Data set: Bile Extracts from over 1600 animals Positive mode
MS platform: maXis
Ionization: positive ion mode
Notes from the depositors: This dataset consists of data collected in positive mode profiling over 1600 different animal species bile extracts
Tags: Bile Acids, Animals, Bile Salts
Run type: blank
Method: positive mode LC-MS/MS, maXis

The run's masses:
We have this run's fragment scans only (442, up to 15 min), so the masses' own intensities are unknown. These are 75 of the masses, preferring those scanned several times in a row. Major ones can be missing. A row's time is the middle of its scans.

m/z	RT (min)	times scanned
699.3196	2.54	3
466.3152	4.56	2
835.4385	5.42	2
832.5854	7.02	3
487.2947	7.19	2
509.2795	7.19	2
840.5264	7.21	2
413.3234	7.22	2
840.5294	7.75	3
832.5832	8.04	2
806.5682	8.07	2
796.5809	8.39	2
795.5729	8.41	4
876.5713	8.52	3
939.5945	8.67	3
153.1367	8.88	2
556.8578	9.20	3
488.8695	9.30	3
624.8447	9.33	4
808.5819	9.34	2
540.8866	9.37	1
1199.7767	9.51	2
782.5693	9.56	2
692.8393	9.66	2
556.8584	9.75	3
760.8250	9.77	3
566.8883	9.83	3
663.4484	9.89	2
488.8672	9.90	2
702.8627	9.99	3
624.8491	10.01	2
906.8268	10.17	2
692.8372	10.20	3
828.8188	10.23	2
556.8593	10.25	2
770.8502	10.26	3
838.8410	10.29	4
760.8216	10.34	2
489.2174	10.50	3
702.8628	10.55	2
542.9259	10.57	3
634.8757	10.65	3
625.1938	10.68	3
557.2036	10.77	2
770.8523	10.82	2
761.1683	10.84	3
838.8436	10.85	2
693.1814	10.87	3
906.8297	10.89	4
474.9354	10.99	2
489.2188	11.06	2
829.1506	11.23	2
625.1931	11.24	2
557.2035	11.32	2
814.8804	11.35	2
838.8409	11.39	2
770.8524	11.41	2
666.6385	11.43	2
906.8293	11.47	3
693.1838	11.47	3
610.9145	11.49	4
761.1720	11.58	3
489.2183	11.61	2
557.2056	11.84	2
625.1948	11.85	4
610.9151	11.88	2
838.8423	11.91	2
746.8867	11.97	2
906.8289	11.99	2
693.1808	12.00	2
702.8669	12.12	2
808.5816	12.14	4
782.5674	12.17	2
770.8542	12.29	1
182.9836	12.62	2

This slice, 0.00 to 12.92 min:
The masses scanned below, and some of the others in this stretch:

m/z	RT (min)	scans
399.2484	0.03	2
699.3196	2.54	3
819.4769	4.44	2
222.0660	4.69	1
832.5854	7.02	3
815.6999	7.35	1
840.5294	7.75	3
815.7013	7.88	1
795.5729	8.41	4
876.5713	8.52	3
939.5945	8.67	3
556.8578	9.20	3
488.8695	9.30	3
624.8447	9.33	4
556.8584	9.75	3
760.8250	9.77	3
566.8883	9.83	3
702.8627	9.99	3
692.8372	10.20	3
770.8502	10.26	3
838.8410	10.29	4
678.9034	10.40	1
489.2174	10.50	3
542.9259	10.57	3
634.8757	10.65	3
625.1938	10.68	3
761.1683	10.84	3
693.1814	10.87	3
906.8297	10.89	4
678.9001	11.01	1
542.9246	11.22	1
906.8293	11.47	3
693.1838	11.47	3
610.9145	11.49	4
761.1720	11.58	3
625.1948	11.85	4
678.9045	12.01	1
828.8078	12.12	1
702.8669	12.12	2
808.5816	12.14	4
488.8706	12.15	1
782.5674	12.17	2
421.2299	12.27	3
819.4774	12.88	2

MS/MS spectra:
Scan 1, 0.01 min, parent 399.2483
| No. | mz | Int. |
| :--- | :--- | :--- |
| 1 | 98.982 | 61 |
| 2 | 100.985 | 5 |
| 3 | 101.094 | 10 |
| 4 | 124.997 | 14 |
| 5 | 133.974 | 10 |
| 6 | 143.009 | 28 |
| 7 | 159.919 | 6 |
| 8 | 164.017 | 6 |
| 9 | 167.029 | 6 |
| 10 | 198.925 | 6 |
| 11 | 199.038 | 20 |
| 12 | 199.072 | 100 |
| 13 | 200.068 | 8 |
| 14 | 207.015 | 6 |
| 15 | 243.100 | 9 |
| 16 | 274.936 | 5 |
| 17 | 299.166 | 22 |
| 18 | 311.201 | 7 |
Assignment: Tentatively Tri(butoxyethyl)phosphate, CCCCOCCOP(=O)(OCCOCCCC)OCCOCCCC (C18H39O7P, [M+H]+). Estimated probability 0.52. Class: Organic phosphoric acids and derivatives. This scan alone may not settle the call.
Structure candidates for C18H39O7P [M+H]+, most likely first:
- 0.56 Tri(butoxyethyl)phosphate, CCCCOCCOP(=O)(OCCOCCCC)OCCOCCCC
- 0.14 tris[1-(2-methylpropoxy)ethyl] phosphate, CC(C)COC(C)OP(=O)(OC(C)OCC(C)C)OC(C)OCC(C)C
- 0.04 tris(pentan-3-yloxymethyl) phosphate, CCC(CC)OCOP(=O)(OCOC(CC)CC)OCOC(CC)CC
- 0.26 something else
Annotated peaks:
- m/z 199.072 C6H16O5P+
- m/z 143.009 C2H8O5P+

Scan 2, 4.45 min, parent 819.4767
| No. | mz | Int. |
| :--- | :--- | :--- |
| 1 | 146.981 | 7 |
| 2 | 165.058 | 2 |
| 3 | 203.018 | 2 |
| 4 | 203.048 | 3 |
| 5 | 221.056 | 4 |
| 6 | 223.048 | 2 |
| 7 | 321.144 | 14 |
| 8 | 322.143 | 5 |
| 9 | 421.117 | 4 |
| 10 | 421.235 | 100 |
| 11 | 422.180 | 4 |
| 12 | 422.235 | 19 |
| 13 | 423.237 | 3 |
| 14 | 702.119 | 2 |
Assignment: Best ion formula, uncertain: C36H78NaO14P2+. Estimated probability 0.82.

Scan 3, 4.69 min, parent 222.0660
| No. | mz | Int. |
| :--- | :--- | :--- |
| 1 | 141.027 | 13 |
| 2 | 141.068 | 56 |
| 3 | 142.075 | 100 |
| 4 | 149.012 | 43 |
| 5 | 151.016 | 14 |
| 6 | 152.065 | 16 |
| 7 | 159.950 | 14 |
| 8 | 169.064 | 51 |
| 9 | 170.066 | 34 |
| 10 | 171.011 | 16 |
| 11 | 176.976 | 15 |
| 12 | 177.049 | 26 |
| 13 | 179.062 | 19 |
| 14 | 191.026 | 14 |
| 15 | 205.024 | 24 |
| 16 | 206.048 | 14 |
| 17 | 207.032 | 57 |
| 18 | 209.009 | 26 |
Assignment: Best ion formula, uncertain: C12H13ClNO+. This spectrum alone may not be enough to confirm it. Much of the strong signal is not assigned to this ion.

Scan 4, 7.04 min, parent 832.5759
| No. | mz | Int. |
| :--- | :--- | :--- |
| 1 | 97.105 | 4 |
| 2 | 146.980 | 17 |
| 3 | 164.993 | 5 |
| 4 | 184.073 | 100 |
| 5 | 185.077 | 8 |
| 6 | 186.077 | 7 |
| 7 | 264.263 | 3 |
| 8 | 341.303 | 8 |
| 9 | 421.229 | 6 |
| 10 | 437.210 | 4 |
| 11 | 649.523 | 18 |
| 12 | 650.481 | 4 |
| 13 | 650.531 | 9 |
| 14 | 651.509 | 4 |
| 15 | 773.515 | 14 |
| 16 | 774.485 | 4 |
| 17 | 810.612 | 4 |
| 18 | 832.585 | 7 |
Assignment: Best ion formula, uncertain: C46H84NNaO8P+. Estimated probability 0.61.
Annotated peaks:
- m/z 832.585 C46H84NNaO8P+ precursor
- m/z 649.523 C38H75NaO4P+ (C8H9NO4 lost)
- m/z 341.303 C21H41O3+

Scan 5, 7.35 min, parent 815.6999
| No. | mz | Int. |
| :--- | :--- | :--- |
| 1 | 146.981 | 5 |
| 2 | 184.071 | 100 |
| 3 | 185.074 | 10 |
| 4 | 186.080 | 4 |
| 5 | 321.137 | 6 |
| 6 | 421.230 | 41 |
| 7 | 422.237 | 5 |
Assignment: Probably SM 42:1;O2, C47H95N2O6P, as [M+H]+. Estimated probability 0.88.
Annotated peaks:
- m/z 184.071 C5H15NO4P+

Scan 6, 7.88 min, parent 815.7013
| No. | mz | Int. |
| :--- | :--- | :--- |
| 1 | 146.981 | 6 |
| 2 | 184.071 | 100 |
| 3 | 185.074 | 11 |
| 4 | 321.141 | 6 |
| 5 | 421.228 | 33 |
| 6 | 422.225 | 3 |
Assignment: Probably SM 42:1;O2, C47H95N2O6P, as [M+H]+. Estimated probability 0.89.
Annotated peaks:
- m/z 184.071 C5H15NO4P+

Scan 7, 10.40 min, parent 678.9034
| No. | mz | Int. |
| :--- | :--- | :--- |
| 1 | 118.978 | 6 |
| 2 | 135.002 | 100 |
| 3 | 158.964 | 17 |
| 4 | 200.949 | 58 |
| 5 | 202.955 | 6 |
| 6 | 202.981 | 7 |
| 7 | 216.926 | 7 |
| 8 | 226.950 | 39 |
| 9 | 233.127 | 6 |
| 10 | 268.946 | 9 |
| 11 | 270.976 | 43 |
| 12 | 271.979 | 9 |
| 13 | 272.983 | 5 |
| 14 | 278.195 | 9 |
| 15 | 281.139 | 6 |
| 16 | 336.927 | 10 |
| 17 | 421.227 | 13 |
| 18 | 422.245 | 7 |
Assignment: Reads as inorganic or metal-containing ion. Estimated probability 0.80.

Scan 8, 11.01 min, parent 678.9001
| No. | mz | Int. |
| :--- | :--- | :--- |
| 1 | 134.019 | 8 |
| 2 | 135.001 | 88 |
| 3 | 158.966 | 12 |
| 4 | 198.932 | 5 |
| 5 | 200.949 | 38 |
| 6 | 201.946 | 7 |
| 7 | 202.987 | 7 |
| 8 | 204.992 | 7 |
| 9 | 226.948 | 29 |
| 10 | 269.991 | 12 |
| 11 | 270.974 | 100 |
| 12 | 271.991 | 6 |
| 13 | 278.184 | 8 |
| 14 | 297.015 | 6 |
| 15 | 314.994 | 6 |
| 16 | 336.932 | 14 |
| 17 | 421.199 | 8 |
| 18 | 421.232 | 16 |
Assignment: Reads as inorganic or metal-containing ion. Estimated probability 0.80.

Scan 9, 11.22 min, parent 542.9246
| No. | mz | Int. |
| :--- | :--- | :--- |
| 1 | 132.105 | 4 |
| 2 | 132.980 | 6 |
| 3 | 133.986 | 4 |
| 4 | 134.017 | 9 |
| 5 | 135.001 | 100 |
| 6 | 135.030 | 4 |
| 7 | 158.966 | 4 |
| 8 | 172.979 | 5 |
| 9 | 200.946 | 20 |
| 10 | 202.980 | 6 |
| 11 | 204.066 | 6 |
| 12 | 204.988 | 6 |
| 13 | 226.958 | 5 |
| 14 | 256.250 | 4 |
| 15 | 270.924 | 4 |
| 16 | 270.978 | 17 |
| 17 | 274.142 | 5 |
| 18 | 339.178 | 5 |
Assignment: Reads as inorganic or metal-containing ion. This scan alone may not settle the call. Estimated probability 0.70.

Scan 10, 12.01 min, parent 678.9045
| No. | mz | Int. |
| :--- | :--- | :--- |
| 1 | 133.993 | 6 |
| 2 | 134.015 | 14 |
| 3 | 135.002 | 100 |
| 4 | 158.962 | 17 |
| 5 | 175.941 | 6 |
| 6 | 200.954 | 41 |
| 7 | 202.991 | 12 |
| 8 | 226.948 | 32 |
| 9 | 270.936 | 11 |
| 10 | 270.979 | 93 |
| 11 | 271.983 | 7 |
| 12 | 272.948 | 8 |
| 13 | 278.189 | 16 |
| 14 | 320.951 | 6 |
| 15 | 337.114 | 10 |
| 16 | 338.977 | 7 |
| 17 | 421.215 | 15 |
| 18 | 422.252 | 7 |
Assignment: Reads as inorganic or metal-containing ion. Estimated probability 0.80.

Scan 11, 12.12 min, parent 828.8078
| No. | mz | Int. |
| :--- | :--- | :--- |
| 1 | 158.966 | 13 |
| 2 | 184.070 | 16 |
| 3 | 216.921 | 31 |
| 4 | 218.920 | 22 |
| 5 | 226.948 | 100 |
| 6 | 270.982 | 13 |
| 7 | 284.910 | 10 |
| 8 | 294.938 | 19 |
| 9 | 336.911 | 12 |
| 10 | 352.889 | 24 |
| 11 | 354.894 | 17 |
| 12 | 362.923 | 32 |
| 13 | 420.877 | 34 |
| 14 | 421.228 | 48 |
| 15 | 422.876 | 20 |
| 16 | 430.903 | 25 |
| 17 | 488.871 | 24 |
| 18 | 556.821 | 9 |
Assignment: Likely salt cluster ion: C11H11O22ClNa13+. Estimated probability 0.58.

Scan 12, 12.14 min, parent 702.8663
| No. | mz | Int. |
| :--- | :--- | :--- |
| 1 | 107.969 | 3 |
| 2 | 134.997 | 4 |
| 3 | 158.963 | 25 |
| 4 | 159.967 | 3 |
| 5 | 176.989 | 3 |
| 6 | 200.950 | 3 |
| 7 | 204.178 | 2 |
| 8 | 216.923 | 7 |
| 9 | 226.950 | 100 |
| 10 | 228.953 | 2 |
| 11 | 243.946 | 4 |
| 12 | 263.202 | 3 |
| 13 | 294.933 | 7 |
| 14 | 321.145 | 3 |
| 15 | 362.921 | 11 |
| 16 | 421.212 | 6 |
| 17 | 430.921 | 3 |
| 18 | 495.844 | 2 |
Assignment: Reads as salt cluster ion. Estimated probability 0.64.

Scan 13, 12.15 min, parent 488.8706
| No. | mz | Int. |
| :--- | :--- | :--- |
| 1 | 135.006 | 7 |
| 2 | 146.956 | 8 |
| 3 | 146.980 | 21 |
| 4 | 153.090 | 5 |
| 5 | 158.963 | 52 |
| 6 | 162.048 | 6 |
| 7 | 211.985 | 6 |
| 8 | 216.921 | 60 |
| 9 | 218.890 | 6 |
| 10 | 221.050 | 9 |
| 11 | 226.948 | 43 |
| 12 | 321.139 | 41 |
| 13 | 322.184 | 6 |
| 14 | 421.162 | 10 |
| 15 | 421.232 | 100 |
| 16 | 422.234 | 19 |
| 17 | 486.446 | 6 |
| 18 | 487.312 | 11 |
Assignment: Reads as inorganic or metal-containing ion. This scan alone may not settle the call. Estimated probability 0.72.

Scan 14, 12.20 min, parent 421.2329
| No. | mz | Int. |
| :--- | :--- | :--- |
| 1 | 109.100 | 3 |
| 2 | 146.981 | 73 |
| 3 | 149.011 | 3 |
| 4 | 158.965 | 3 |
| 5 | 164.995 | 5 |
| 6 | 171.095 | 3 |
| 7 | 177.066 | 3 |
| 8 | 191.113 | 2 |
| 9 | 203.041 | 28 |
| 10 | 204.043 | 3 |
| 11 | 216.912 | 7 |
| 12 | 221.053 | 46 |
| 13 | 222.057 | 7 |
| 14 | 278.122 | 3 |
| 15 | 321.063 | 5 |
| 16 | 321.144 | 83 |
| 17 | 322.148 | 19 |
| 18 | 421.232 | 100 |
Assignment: Composition C18H39NaO7P+; not identified further.

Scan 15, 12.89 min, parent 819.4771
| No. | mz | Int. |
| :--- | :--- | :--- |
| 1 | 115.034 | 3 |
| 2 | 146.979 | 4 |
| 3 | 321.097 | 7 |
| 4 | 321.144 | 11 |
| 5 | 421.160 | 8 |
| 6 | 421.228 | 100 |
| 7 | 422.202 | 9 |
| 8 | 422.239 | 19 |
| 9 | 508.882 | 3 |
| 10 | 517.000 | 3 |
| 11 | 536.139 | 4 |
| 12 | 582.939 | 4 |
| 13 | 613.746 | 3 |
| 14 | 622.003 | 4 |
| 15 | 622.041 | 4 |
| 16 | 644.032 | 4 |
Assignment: Best ion formula, uncertain: C36H78NaO14P2+. This scan alone may not settle the call. Estimated probability 0.88.

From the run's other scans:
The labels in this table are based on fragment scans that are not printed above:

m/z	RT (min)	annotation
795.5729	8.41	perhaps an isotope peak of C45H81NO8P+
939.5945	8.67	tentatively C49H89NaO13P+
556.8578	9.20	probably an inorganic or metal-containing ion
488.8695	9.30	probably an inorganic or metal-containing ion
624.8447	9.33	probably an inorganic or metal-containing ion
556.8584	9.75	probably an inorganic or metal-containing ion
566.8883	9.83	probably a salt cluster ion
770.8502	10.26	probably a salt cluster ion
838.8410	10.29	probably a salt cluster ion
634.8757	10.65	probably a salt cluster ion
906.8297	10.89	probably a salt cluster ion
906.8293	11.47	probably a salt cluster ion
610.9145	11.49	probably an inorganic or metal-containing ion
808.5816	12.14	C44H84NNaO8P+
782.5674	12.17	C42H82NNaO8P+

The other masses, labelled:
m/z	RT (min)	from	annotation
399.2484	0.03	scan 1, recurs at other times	tentatively Tri(butoxyethyl)phosphate, C18H39O7P [M+H]+, usually a lab contaminant (perhaps background, or a peak's tail)
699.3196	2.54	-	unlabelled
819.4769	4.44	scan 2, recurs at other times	tentatively C36H78NaO14P2+ (perhaps background, or a peak's tail)
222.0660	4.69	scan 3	tentatively C12H13ClNO+ (the spectrum may be mixed)
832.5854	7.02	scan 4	tentatively C46H84NNaO8P+
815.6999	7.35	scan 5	likely SM 42:1;O2, C47H95N2O6P [M+H]+
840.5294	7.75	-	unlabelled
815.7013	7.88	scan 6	likely SM 42:1;O2, C47H95N2O6P [M+H]+
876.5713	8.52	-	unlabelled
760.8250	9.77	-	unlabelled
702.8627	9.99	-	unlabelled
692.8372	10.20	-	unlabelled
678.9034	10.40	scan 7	probably an inorganic or metal-containing ion
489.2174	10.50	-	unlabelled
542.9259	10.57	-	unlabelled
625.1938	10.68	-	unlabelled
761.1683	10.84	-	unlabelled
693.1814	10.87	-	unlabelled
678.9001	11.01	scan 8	probably an inorganic or metal-containing ion
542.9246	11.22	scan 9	probably an inorganic or metal-containing ion
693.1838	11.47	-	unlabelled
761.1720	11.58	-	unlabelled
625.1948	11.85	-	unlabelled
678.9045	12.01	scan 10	probably an inorganic or metal-containing ion
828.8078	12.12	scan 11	probably a salt cluster ion
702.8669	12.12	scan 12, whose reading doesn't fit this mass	unlabelled
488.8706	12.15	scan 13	probably an inorganic or metal-containing ion
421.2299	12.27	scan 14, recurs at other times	probably C18H39NaO7P+ (perhaps background, or a peak's tail)
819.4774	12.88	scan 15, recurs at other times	tentatively C36H78NaO14P2+ (perhaps background, or a peak's tail)